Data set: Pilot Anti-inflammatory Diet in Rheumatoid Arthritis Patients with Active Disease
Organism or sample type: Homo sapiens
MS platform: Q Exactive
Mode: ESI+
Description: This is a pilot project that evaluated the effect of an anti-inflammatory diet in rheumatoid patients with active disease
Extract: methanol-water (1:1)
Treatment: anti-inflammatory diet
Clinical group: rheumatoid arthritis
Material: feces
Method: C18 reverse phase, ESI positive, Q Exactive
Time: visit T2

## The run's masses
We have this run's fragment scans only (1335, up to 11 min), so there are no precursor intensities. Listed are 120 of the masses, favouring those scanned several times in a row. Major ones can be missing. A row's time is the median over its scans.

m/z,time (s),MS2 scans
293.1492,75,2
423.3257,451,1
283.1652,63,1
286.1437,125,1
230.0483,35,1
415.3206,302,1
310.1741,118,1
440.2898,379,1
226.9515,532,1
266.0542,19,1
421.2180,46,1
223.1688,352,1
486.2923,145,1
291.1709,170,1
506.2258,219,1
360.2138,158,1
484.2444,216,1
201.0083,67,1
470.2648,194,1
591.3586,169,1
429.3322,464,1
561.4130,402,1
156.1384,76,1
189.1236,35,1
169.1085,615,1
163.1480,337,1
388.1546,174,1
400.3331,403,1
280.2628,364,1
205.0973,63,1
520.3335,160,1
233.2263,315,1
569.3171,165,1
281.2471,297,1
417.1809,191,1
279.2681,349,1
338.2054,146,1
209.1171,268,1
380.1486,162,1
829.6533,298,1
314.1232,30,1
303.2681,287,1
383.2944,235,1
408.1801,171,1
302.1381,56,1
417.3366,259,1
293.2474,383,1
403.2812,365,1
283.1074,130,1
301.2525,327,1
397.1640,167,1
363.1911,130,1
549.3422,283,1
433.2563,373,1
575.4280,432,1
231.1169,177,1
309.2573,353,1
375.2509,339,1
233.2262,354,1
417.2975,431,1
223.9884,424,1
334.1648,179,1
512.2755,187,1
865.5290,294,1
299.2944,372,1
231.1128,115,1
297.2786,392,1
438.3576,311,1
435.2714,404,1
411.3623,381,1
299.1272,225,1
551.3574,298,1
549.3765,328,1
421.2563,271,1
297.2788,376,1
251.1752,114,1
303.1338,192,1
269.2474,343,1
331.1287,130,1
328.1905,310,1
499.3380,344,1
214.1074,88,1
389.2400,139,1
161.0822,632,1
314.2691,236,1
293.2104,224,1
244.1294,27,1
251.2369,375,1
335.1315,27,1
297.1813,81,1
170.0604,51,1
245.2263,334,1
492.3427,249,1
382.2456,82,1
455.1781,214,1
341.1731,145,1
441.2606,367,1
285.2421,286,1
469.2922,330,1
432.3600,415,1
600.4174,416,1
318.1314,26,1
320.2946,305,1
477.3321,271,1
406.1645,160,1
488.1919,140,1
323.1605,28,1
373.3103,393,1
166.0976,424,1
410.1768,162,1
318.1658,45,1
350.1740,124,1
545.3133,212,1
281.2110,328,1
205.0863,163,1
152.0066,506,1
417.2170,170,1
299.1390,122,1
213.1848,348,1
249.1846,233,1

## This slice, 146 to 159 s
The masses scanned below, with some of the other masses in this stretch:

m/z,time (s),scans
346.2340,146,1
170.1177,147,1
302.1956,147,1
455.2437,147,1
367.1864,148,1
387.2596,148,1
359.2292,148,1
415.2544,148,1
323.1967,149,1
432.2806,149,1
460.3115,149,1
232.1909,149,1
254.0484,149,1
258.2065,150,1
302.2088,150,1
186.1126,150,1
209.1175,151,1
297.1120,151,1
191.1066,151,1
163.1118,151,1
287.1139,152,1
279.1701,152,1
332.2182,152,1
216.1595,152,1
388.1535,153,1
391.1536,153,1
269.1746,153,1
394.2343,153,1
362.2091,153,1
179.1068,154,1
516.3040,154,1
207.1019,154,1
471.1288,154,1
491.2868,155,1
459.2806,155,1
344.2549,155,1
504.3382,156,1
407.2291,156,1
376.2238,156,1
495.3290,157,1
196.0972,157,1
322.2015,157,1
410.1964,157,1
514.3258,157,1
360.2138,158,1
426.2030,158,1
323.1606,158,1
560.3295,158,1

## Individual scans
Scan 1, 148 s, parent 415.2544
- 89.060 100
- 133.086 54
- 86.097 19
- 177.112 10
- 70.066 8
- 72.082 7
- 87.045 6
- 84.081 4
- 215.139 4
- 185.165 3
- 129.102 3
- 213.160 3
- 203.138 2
By mass alone: 133.086 C6H13O3+, 89.060 C4H9O2+, 87.045 C4H7O2+, 86.097 C5H12N+, 72.082 C4H10N+, 70.066 C4H8N+. Commonly read as 133.086 (polyethylene glycol unit), 89.060 (polyethylene glycol unit), 86.097 (leucine or isoleucine immonium), though other structures fit. Tentative formulas, best first: C19H35N4O6+, score 0.18.

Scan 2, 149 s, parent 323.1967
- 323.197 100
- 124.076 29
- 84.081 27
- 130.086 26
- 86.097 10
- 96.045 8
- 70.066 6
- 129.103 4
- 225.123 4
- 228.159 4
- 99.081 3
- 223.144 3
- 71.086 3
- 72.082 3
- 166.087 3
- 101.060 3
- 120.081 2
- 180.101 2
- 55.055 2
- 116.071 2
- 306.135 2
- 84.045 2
Tentative composition C17H27N2O4+. The call may need more than this one scan. Confidence 0.59.
Assigned peaks:
- 55.055 C4H7+
- 70.066 C4H8N+
- 71.086 C5H11+
- 72.082 C4H10N+
- 84.045 C4H6NO+
- 84.081 C5H10N+
- 86.097 C5H12N+
- 96.045 C5H6NO+
- 99.081 C6H11O+
- 101.060 C5H9O2+
- 116.071 C5H10NO2+
- 120.081 C8H10N+
- 124.076 C7H10NO+ (loss of C10H17NO3)
- 129.103 C6H13N2O+ (loss of C11H14O3)
- 130.086 C6H12NO2+ (loss of C11H15NO2)
- 166.087 C9H12NO2+ (loss of C8H15NO2)
- 180.101 C10H14NO2+ (loss of C7H13NO2)
- 223.144 C12H19N2O2+ (loss of C5H8O2)
- 225.123 C11H17N2O3+ (loss of C6H10O)
- 228.159 C12H22NO3+ (loss of C5H5NO)
- 323.197 precursor

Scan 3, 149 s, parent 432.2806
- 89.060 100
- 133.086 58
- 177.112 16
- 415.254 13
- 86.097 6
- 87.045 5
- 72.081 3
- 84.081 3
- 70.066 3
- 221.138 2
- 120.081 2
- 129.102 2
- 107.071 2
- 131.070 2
Likely Nonaethylene glycol, OCCOCCOCCOCCOCCOCCOCCOCCOCCO (C18H38O10, [M+NH4]+). Confidence 0.87. Likely class: Organooxygen compounds.
Ranked candidates for C18H38O10 [M+NH4]+:
- Nonaethylene glycol, OCCOCCOCCOCCOCCOCCOCCOCCOCCO (87%)
- not listed (13%)
Assigned peaks:
- 87.045 C4H7O2+
- 89.060 C4H9O2+ from *CCOCCO
- 133.086 C6H13O3+ from *CCOCCOCCO
- 177.112 C8H17O4+ from *CCOCCOCCOCCO
- 415.254 C18H39O10+ (loss of NH3)

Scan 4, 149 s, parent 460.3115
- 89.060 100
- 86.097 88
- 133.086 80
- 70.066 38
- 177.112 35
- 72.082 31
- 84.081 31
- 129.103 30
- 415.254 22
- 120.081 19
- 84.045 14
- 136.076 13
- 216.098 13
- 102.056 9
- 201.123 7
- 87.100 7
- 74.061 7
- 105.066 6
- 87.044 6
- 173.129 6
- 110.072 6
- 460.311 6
Tentative composition C20H46NO10+. Confidence 0.87. Likely class: Organooxygen compounds. This scan alone may not settle the call.
Assigned peaks:
- 87.044 C4H7O2+
- 89.060 C4H9O2+
- 133.086 C6H13O3+
- 177.112 C8H17O4+
- 415.254 C18H39O10+ (loss of C2H7N)
- 460.311 precursor

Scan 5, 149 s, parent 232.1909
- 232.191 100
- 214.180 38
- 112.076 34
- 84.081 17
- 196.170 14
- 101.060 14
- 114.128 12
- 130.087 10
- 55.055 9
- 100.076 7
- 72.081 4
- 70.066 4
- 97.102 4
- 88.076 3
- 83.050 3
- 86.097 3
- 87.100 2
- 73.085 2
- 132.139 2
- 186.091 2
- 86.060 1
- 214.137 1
C12H26NO3+; most likely C12H25NO3 as [M+H]+. No structure assigned. Confidence 0.98.
Assigned peaks:
- 55.055 C4H7+ (loss of C8H19NO3)
- 70.066 C4H8N+ (loss of C8H18O3)
- 72.081 C4H10N+ (loss of C8H16O3)
- 83.050 C5H7O+
- 84.081 C5H10N+ (loss of C7H16O3)
- 86.097 C5H12N+ (loss of C7H14O3)
- 88.076 C4H10NO+ (loss of C8H16O2)
- 97.102 C7H13+ (loss of C5H13NO3)
- 100.076 C5H10NO+ (loss of C7H16O2)
- 101.060 C5H9O2+ (loss of C7H17NO)
- 112.076 C6H10NO+
- 114.128 C7H16N+ (loss of C5H10O3)
- 130.087 C6H12NO2+ (loss of C6H14O)
- 132.139 C7H18NO+ (loss of C5H8O2)
- 196.170 C12H22NO+ (loss of 2 H2O)
- 214.180 C12H24NO2+ (loss of H2O)
- 232.191 precursor

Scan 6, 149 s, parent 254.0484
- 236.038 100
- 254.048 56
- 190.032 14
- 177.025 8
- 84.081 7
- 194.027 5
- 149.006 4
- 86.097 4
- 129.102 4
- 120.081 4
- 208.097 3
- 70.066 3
C11H12NO4S+; most likely C11H11NO4S as [M+H]+. No structure assigned. Confidence 0.72.
Assigned peaks:
- 149.006 C8H5OS+ (loss of C3H7NO3)
- 190.032 C10H8NOS+ (loss of CH2O2 + H2O)
- 194.027 C9H8NO2S+ (loss of C2H4O2)
- 236.038 C11H10NO3S+ (loss of H2O)
- 254.048 precursor

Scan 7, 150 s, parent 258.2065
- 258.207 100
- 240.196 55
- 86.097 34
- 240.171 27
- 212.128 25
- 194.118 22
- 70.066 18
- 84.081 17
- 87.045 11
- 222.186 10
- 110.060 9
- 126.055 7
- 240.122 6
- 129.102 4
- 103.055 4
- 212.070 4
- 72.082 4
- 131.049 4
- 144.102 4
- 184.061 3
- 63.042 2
Tentative composition C14H28NO3+. Confidence 0.75.
Assigned peaks:
- 70.066 C4H8N+ (loss of C10H20O3)
- 72.082 C4H10N+ (loss of C10H18O3)
- 84.081 C5H10N+ (loss of C9H18O3)
- 86.097 C5H12N+ (loss of C9H16O3)
- 87.045 C4H7O2+ (loss of C10H21NO)
- 103.055 C8H7+
- 110.060 C6H8NO+
- 126.055 C6H8NO2+
- 144.102 C7H14NO2+ (loss of C7H14O)
- 222.186 C14H24NO+ (loss of 2 H2O)
- 240.196 C14H26NO2+ (loss of H2O)
- 258.207 precursor

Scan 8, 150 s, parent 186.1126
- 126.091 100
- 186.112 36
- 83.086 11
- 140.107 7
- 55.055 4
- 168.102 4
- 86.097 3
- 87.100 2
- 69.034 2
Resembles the [M+H]+ spectrum of Levetiracetam acid (CCC(C(=O)O)N1CCCC1=O, m/z 172.0968); the precursor differs by +CH2. Formula C9H15NO3, [M+H]+. Most simply one more CH2 (methylated form or homolog), position undetermined. The scaffold is a hypothesis.
Assigned peaks:
- 55.055 C4H7+ (loss of C5H9NO3)
- 69.034 C4H5O+ (loss of C5H11NO2)
- 126.091 C7H12NO+ (loss of C2H4O2)
- 140.107 C8H14NO+ (loss of CH2O2)
- 168.102 C9H14NO2+ (loss of H2O)
- 186.112 precursor

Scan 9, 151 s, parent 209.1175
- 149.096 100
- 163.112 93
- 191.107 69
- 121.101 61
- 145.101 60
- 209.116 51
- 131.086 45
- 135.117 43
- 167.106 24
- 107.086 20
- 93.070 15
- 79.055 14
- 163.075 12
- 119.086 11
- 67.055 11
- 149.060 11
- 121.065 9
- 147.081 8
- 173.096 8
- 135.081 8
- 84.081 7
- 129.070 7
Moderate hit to 2-Methyl-3-methoxy-4-phenylbutyric acid, COC(Cc1ccccc1)C(C)C(=O)O; C12H16O3 as [M+H]+. The formula is firmer than the structure.
Assigned peaks:
- 67.055 C5H7+ (loss of C7H10O3)
- 79.055 C6H7+ (loss of C6H10O3)
- 93.070 C7H9+ (loss of C5H8O3)
- 107.086 C8H11+ (loss of C4H6O3)
- 119.086 C9H11+ (loss of C3H6O3)
- 121.101 C9H13+ (loss of C3H4O3)
- 131.086 C10H11+ (loss of C2H6O3)
- 135.117 C10H15+ (loss of C2H2O3)
- 145.101 C11H13+ (loss of CH2O2 + H2O)
- 147.081 C10H11O+ (loss of C2H6O2)
- 149.060 C9H9O2+ (loss of C3H8O)
- 149.096 C10H13O+ (loss of C2H4O2)
- 163.075 C10H11O2+ (loss of C2H6O)
- 163.112 C11H15O+ (loss of CH2O2)
- 167.106 C10H15O2+ (loss of C2H2O)
- 173.096 C12H13O+ (loss of 2 H2O)
- 191.107 C12H15O2+ (loss of H2O)
- 209.116 precursor

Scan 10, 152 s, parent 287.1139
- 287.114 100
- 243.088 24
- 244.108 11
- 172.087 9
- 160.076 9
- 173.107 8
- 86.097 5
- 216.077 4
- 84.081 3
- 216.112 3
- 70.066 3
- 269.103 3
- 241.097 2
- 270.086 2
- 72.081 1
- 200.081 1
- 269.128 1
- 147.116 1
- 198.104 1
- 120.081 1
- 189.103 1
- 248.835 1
Tentatively 10-(2-hydroxyethyl)-7,8-dimethylbenzo[g]pteridine-2,4-dione, Cc1cc2nc3c(=O)[nH]c(=O)nc-3n(CCO)c2cc1C (C14H14N4O3, [M+H]+). Confidence 0.64.
Ranked candidates for C14H14N4O3 [M+H]+:
- 10-(2-hydroxyethyl)-7,8-dimethylbenzo[g]pteridine-2,4-dione, Cc1cc2nc3c(=O)[nH]c(=O)nc-3n(CCO)c2cc1C (64%)
- not listed (36%)
Assigned peaks:
- 70.066 C4H8N+
- 72.081 C4H10N+
- 84.081 C5H10N+
- 160.076 C10H10NO+ (loss of C4H5N3O2)
- 172.087 C10H10N3+ (loss of C4H5NO3)
- 173.107 C11H13N2+ (loss of C3H2N2O3)
- 200.081 C11H10N3O+ (loss of C3H5NO2)
- 216.077 C11H10N3O2+ (loss of C3H5NO)
- 243.088 C12H11N4O2+ (loss of C2H4O)
- 244.108 C13H14N3O2+ (loss of HNCO)
- 269.103 C14H13N4O2+ (loss of H2O)
- 287.114 precursor

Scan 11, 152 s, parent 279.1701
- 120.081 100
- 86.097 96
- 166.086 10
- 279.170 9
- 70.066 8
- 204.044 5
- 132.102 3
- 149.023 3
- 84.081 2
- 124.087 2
Level 3: C15H22N2O3 | [M+H]+ | H-Leu-Phe-OH or isomer | c1ccccc1CC(NC(=O)C(N)CC(C)C)C(=O)O Ambiguous: H-Phe-Leu-OH (CC(C)CC(NC(=O)C(N)Cc1ccccc1)C(=O)O) fits too. Belongs to Carboxylic acids and derivatives.
Assigned peaks:
- 70.066 C4H8N+
- 84.081 C5H10N+ (loss of C10H13NO3)
- 86.097 C5H12N+ (loss of C10H11NO3)
- 120.081 C8H10N+ (loss of C7H13NO3)
- 132.102 C6H14NO2+ (loss of C9H9NO)
- 149.023 C8H5O3+ (loss of C7H18N2)
- 166.086 C9H12NO2+ (loss of C6H11NO)
- 279.170 precursor

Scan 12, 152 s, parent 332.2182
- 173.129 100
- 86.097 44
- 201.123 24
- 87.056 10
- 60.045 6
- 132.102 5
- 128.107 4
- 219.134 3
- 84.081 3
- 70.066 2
C15H30N3O5+; most likely C15H29N3O5 as [M+H]+. No structure assigned. Confidence 1.00. Likely class: Carboxylic acids and derivatives.
Ranked candidates for C15H29N3O5 [M+H]+:
- Ser-Ile-Ile, CCC(C)C(NC(=O)C(NC(=O)C(N)CO)C(C)CC)C(=O)O (16%)
- Ser-Ile-Leu, CCC(C)C(NC(=O)C(N)CO)C(=O)NC(CC(C)C)C(=O)O (10%)
- Ser-Leu-Leu, CC(C)CC(NC(=O)C(CC(C)C)NC(=O)C(N)CO)C(=O)O (4%)
- Ser-Leu-Ile, CCC(C)C(NC(=O)C(CC(C)C)NC(=O)C(N)CO)C(=O)O (4%)
- not listed (66%)
Assigned peaks:
- 60.045 C2H6NO+
- 86.097 C5H12N+
- 87.056 C3H7N2O+
- 128.107 C7H14NO+
- 132.102 C6H14NO2+
- 173.129 C8H17N2O2+ (loss of C7H13NO3)
- 201.123 C9H17N2O3+ (loss of C6H13NO2)

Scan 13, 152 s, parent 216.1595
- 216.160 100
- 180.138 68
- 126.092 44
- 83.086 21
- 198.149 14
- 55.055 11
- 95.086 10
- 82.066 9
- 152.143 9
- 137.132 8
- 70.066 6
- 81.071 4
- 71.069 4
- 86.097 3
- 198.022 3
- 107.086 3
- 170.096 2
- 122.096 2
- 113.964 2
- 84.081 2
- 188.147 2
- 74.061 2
The ion is C11H22NO3+. Confidence 1.00.
Assigned peaks:
- 55.055 C4H7+ (loss of C7H15NO3)
- 70.066 C4H8N+ (loss of C7H14O3)
- 81.071 C6H9+ (loss of C5H13NO3)
- 82.066 C5H8N+ (loss of C6H14O3)
- 83.086 C6H11+ (loss of C5H11NO3)
- 86.097 C5H12N+ (loss of C6H10O3)
- 95.086 C7H11+ (loss of C4H11NO3)
- 126.092 C7H12NO+ (loss of C4H10O2)
- 137.132 C10H17+ (loss of CH5NO3)
- 152.143 C10H18N+ (loss of CH2O2 + H2O)
- 180.138 C11H18NO+ (loss of 2 H2O)
- 198.149 C11H20NO2+ (loss of H2O)
- 216.160 precursor

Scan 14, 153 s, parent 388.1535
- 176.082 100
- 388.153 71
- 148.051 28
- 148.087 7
Tentatively 4'-hydroxytrazodone, O=c1n(CCCN2CCN(c3ccc(O)c(Cl)c3)CC2)nc2ccccn12 (C19H22ClN5O2, [M+H]+). Confidence 0.63. Likely class: Diazinanes.
Ranked candidates for C19H22ClN5O2 [M+H]+:
- 4'-hydroxytrazodone, O=c1n(CCCN2CCN(c3ccc(O)c(Cl)c3)CC2)nc2ccccn12 (63%)
- O=c1n(CCC[N+]2([O-])CCN(c3cccc(Cl)c3)CC2)nc2ccccn12 (4%)
- not listed (33%)
Assigned peaks:
- 148.051 C7H6N3O+
- 148.087 C8H10N3+
- 176.082 C9H10N3O+
- 388.153 precursor

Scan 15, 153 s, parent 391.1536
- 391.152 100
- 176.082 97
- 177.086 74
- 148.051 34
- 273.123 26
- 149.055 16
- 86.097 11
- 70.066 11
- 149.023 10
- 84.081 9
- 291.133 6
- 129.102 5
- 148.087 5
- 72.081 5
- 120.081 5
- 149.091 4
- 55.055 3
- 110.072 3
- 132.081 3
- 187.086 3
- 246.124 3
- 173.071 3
By mass alone: 148.087 C8H10N3+, 129.102 C6H13N2O+, 120.081 C8H10N+, 86.097 C5H12N+, 84.081 C5H10N+, 72.081 C4H10N+, 70.066 C4H8N+.

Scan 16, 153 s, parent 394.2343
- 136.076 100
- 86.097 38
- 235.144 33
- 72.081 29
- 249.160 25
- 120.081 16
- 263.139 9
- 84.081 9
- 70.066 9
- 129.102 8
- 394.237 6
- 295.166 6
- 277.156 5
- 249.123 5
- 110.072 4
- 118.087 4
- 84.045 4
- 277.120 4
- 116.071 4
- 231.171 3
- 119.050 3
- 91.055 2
C20H32N3O5+; most likely C20H31N3O5 as [M+H]+. No structure assigned. Confidence 0.99.
Ranked candidates for C20H31N3O5 [M+H]+:
- Tyr-Val-Leu, CC(C)CC(NC(=O)C(NC(=O)C(N)Cc1ccc(O)cc1)C(C)C)C(=O)O (7%)
- Val-Tyr-Ile, CCC(C)C(NC(=O)C(Cc1ccc(O)cc1)NC(=O)C(N)C(C)C)C(=O)O (3%)
- not listed (90%)
Assigned peaks:
- 70.066 C4H8N+
- 72.081 C4H10N+
- 84.081 C5H10N+
- 86.097 C5H12N+
- 120.081 C8H10N+
- 129.102 C6H13N2O+
- 136.076 C8H10NO+
- 235.144 C13H19N2O2+ (loss of C7H13NO3)
- 249.160 C14H21N2O2+ (loss of C6H11NO3)
- 263.139 C14H19N2O3+ (loss of C6H13NO2)
- 277.156 C15H21N2O3+ (loss of C5H11NO2)
- 295.166 C15H23N2O4+ (loss of C5H9NO)
- 394.237 precursor

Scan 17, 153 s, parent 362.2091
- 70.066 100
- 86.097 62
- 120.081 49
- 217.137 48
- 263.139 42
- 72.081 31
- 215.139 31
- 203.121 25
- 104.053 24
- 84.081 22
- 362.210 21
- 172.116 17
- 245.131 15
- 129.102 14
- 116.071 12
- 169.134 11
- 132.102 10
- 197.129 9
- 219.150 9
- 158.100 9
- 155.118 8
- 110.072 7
C19H28N3O4+; most likely C19H27N3O4 as [M+H]+. No structure assigned. Confidence 0.78.
Ranked candidates for C19H27N3O4 [M+H]+:
- Pro-Phe-Val, CC(C)C(NC(=O)C(Cc1ccccc1)NC(=O)C1CCCN1)C(=O)O (9%)
- Phe-Pro-Val, CC(C)C(NC(=O)C1CCCN1C(=O)C(N)Cc1ccccc1)C(=O)O (3%)
- not listed (88%)
Assigned peaks:
- 70.066 C4H8N+
- 72.081 C4H10N+
- 84.081 C5H10N+
- 86.097 C5H12N+
- 110.072 C5H8N3+
- 116.071 C5H10NO2+
- 120.081 C8H10N+
- 129.102 C6H13N2O+
- 132.102 C6H14NO2+
- 155.118 C8H15N2O+
- 169.134 C9H17N2O+ (loss of C10H11NO3)
- 197.129 C10H17N2O2+ (loss of C9H11NO2)
- 215.139 C10H19N2O3+ (loss of C9H9NO)
- 219.150 C13H19N2O+ (loss of C6H9NO3)
- 263.139 C14H19N2O3+ (loss of C5H9NO)
- 362.210 precursor

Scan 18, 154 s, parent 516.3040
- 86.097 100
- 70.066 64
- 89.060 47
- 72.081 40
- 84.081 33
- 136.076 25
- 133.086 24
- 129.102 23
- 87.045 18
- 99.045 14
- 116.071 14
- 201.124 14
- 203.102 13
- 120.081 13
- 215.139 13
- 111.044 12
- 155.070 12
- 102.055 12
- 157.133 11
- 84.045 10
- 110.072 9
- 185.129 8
C23H42N5O8+; most likely C23H41N5O8 as [M+H]+. No structure assigned. This scan alone may not settle the call. Confidence 0.81.
Assigned peaks:
- 70.066 C4H8N+
- 72.081 C4H10N+
- 84.045 C4H6NO+
- 84.081 C5H10N+
- 86.097 C5H12N+
- 87.045 C4H7O2+
- 89.060 C4H9O2+
- 99.045 C5H7O2+
- 102.055 C4H8NO2+
- 110.072 C5H8N3+
- 111.044 C6H7O2+
- 116.071 C5H10NO2+
- 120.081 C8H10N+
- 129.102 C6H13N2O+
- 133.086 C6H13O3+
- 136.076 C8H10NO+
- 155.070 C8H11O3+
- 157.133 C8H17N2O+
- 185.129 C9H17N2O2+
- 201.124 C9H17N2O3+
- 203.102 C8H15N2O4+
- 215.139 C10H19N2O3+

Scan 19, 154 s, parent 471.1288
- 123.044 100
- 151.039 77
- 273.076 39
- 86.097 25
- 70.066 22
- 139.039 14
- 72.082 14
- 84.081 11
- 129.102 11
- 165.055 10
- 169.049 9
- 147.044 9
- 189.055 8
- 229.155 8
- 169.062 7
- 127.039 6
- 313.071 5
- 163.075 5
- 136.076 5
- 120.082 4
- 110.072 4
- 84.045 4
By mass alone: 139.039 C7H7O3+, 129.102 C6H13N2O+, 127.039 C6H7O3+, 123.044 C7H7O2+, 86.097 C5H12N+, 84.081 C5H10N+, 72.082 C4H10N+, 70.066 C4H8N+. Commonly read as 86.097 (leucine or isoleucine immonium), 70.066 (proline immonium), though other structures fit.

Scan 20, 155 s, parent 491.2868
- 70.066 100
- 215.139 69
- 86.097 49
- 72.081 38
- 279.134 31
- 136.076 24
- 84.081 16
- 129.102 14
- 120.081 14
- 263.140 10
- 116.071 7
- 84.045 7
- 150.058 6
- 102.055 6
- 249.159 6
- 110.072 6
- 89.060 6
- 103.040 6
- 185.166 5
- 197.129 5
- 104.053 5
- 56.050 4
C25H39N4O6+; most likely C25H38N4O6 as [M+H]+. No structure assigned. Confidence 0.90.
Assigned peaks:
- 56.050 C3H6N+
- 70.066 C4H8N+
- 72.081 C4H10N+
- 84.045 C4H6NO+
- 84.081 C5H10N+
- 86.097 C5H12N+
- 102.055 C4H8NO2+
- 103.040 C4H7O3+
- 110.072 C5H8N3+
- 116.071 C5H10NO2+
- 120.081 C8H10N+
- 129.102 C6H13N2O+
- 136.076 C8H10NO+
- 185.166 C10H21N2O+
- 197.129 C10H17N2O2+
- 215.139 C10H19N2O3+
- 263.140 C14H19N2O3+
- 279.134 C14H19N2O4+

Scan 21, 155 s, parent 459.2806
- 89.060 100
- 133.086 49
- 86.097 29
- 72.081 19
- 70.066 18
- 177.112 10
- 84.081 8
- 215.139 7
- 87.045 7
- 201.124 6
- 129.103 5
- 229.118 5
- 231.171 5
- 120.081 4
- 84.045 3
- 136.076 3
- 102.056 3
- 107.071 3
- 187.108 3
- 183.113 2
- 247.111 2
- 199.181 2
By mass alone: 133.086 C6H13O3+, 129.103 C6H13N2O+, 89.060 C4H9O2+, 87.045 C4H7O2+, 86.097 C5H12N+, 84.081 C5H10N+, 72.081 C4H10N+, 70.066 C4H8N+. Commonly read as 133.086 (polyethylene glycol unit), 89.060 (polyethylene glycol unit), 86.097 (leucine or isoleucine immonium), though other structures fit. Tentative formulas, best first: C21H39N4O7+, score 0.10.

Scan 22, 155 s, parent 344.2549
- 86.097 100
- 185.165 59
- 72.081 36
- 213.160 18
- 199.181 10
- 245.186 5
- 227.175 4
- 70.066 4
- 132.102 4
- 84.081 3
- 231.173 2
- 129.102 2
[M+H]+ of C17H33N3O4; a weak lead is Val-Leu-Ile, CCC(C)C(NC(=O)C(CC(C)C)NC(=O)C(N)C(C)C)C(=O)O or something close to it. Confidence 0.51. Likely class: Polypeptides.
Assigned peaks:
- 70.066 C4H8N+
- 72.081 C4H10N+
- 86.097 C5H12N+
- 185.165 C10H21N2O+ (loss of C7H13NO3)
- 199.181 C11H23N2O+ (loss of C6H11NO3)
- 213.160 C11H21N2O2+ (loss of C6H13NO2)
- 227.175 C12H23N2O2+ (loss of C5H11NO2)
- 245.186 C12H25N2O3+ (loss of C5H9NO)

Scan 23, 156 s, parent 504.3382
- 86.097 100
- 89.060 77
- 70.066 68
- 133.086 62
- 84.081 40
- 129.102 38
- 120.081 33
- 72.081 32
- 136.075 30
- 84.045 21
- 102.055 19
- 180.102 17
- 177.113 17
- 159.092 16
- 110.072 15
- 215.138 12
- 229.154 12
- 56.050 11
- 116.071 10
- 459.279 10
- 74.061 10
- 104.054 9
Tentative composition C22H50NO11+. Confidence 0.70.
Assigned peaks:
- 89.060 C4H9O2+
- 133.086 C6H13O3+
- 177.113 C8H17O4+
- 180.102 C10H14NO2+

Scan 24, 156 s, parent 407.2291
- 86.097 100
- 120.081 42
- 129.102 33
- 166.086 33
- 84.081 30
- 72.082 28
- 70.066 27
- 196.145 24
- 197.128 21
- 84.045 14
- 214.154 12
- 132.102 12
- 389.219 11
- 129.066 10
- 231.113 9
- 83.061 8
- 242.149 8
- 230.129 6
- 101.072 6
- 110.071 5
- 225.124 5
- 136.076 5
[M+H]+ of C20H30N4O5; a weak lead is Gln-Ile-Phe, CCC(C)C(NC(=O)C(N)CCC(N)=O)C(=O)NC(Cc1ccccc1)C(=O)O or something close to it. Confidence 0.52. Likely class: Polypeptides.
Ranked candidates for C20H30N4O5 [M+H]+:
- Gln-Ile-Phe, CCC(C)C(NC(=O)C(N)CCC(N)=O)C(=O)NC(Cc1ccccc1)C(=O)O (26%)
- Gln-Leu-Phe, CC(C)CC(NC(=O)C(N)CCC(N)=O)C(=O)NC(Cc1ccccc1)C(=O)O (8%)
- not listed (66%)
Assigned peaks:
- 70.066 C4H8N+
- 72.082 C4H10N+
- 83.061 C4H7N2+
- 84.045 C4H6NO+
- 84.081 C5H10N+
- 86.097 C5H12N+
- 101.072 C4H9N2O+
- 110.071 C5H8N3+
- 120.081 C8H10N+
- 129.066 C5H9N2O2+
- 129.102 C6H13N2O+
- 132.102 C6H14NO2+
- 136.076 C8H10NO+
- 166.086 C9H12NO2+
- 196.145 C10H18N3O+
- 197.128 C10H17N2O2+
- 225.124 C11H17N2O3+ (loss of C9H14N2O2)
- 230.129 C13H16N3O+ (loss of C7H15NO4)
- 231.113 C13H15N2O2+ (loss of C7H16N2O3)
- 242.149 C11H20N3O3+ (loss of C9H11NO2)
- 389.219 C20H29N4O4+ (loss of H2O)

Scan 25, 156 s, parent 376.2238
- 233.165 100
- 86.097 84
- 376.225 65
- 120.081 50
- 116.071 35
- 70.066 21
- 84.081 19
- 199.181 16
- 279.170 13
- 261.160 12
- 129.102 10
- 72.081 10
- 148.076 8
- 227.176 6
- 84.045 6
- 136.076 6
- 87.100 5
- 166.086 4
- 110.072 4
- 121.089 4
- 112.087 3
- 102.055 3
C20H30N3O4+; most likely C20H29N3O4 as [M+H]+. No structure assigned. Confidence 0.84.
Ranked candidates for C20H29N3O4 [M+H]+:
- Phe-Ile-Pro, CCC(C)C(NC(=O)C(N)Cc1ccccc1)C(=O)N1CCCC1C(=O)O (5%)
- Leu-Phe-Pro, CC(C)CC(N)C(=O)NC(Cc1ccccc1)C(=O)N1CCCC1C(=O)O (4%)
- Phe-Leu-Pro, CC(C)CC(NC(=O)C(N)Cc1ccccc1)C(=O)N1CCCC1C(=O)O (4%)
- Ile-Phe-Pro, CCC(C)C(N)C(=O)NC(Cc1ccccc1)C(=O)N1CCCC1C(=O)O (4%)
- not listed (83%)
Assigned peaks:
- 70.066 C4H8N+
- 72.081 C4H10N+
- 84.045 C4H6NO+
- 84.081 C5H10N+
- 86.097 C5H12N+
- 110.072 C5H8N3+
- 116.071 C5H10NO2+
- 120.081 C8H10N+
- 129.102 C6H13N2O+
- 136.076 C8H10NO+
- 148.076 C9H10NO+
- 166.086 C9H12NO2+
- 199.181 C11H23N2O+ (loss of C9H7NO3)
- 227.176 C12H23N2O2+ (loss of C8H7NO2)
- 233.165 C14H21N2O+ (loss of C6H9NO3)
- 261.160 C15H21N2O2+ (loss of C5H9NO2)
- 279.170 C15H23N2O3+ (loss of C5H7NO)
- 376.225 precursor

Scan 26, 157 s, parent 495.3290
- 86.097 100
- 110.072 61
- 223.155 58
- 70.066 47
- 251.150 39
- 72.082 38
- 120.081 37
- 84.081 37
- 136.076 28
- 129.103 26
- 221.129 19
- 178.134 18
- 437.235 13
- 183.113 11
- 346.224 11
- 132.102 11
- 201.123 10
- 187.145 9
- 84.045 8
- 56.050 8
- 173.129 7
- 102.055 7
C24H43N6O5+; most likely C24H42N6O5 as [M+H]+. No structure assigned. Confidence 0.83.
Assigned peaks:
- 56.050 C3H6N+
- 70.066 C4H8N+
- 72.082 C4H10N+
- 84.045 C4H6NO+
- 84.081 C5H10N+
- 86.097 C5H12N+
- 102.055 C4H8NO2+
- 110.072 C5H8N3+
- 120.081 C8H10N+
- 129.103 C6H13N2O+
- 132.102 C6H14NO2+
- 136.076 C8H10NO+
- 173.129 C8H17N2O2+
- 178.134 C10H16N3+
- 183.113 C9H15N2O2+
- 187.145 C9H19N2O2+
- 201.123 C9H17N2O3+
- 221.129 C12H17N2O2+
- 251.150 C12H19N4O2+
- 346.224 C18H28N5O2+ (loss of C6H15NO3)

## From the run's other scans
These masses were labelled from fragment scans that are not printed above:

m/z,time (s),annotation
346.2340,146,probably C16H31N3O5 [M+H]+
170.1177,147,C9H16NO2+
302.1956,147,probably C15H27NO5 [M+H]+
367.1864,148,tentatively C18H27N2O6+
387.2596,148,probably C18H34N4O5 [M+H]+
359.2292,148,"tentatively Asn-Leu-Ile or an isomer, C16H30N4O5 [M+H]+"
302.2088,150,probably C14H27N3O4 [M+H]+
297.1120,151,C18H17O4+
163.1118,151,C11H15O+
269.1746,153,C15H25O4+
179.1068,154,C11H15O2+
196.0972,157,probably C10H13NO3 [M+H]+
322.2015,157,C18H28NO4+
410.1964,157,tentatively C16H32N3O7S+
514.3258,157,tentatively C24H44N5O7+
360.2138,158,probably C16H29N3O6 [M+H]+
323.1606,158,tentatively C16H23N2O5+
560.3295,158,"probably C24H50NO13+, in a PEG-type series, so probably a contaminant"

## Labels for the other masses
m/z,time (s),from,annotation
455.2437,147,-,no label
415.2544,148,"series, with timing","probably [M+H]+ of the molecule that gives 432.2806 (likely Nonaethylene glycol), usually a lab contaminant"
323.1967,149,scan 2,tentatively C17H27N2O4+
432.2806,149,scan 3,"likely Nonaethylene glycol, C18H38O10 [M+NH4]+, usually a lab contaminant"
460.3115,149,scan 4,tentatively C20H46NO10+
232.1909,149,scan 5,probably C12H25NO3 [M+H]+
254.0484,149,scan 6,probably C11H11NO4S [M+H]+
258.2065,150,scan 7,tentatively C14H28NO3+
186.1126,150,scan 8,probably C9H15NO3 [M+H]+
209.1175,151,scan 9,"tentatively 2-Methyl-3-methoxy-4-phenylbutyric acid or an isomer, C12H16O3 [M+H]+"
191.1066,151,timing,probably [M+H-H2O]+ of the molecule that gives 209.1175 (tentatively 2-Methyl-3-methoxy-4-phenylbutyric acid or an isomer)
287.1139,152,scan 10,"tentatively 10-(2-hydroxyethyl)-7,8-dimethylbenzo[g]pteridine-2,4-dione, C14H14N4O3 [M+H]+"
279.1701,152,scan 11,"tentatively H-Leu-Phe-OH or an isomer, C15H22N2O3 [M+H]+"
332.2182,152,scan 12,probably C15H29N3O5 [M+H]+
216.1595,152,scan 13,C11H22NO3+
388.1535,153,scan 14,"tentatively 4'-hydroxytrazodone, C19H22ClN5O2 [M+H]+"
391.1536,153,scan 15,no label
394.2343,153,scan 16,probably C20H31N3O5 [M+H]+
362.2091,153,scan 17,probably C19H27N3O4 [M+H]+
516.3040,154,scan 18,probably C23H41N5O8 [M+H]+
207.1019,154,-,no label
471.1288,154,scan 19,no label
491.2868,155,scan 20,probably C25H38N4O6 [M+H]+
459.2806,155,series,"likely a PEG-type polymer or detergent, one of a series 44.026 Da apart in neutral mass"
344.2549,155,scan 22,"tentatively Val-Leu-Ile or an isomer, C17H33N3O4 [M+H]+"
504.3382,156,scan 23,tentatively C22H50NO11+
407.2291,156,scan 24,"tentatively Gln-Ile-Phe or an isomer, C20H30N4O5 [M+H]+"
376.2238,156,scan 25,probably C20H29N3O4 [M+H]+
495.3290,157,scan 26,probably C24H42N6O5 [M+H]+
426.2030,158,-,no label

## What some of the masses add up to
- At 149 s, 2 masses probably come from one molecule, likely Nonaethylene glycol (C18H38O10), usually a lab contaminant: 432.2806 [M+NH4]+ and 415.2544 [M+H]+.
- At 151 s, 2 masses probably come from one molecule, tentatively 2-Methyl-3-methoxy-4-phenylbutyric acid or an isomer (C12H16O3): 209.1175 [M+H]+ and 191.1066 [M+H-H2O]+.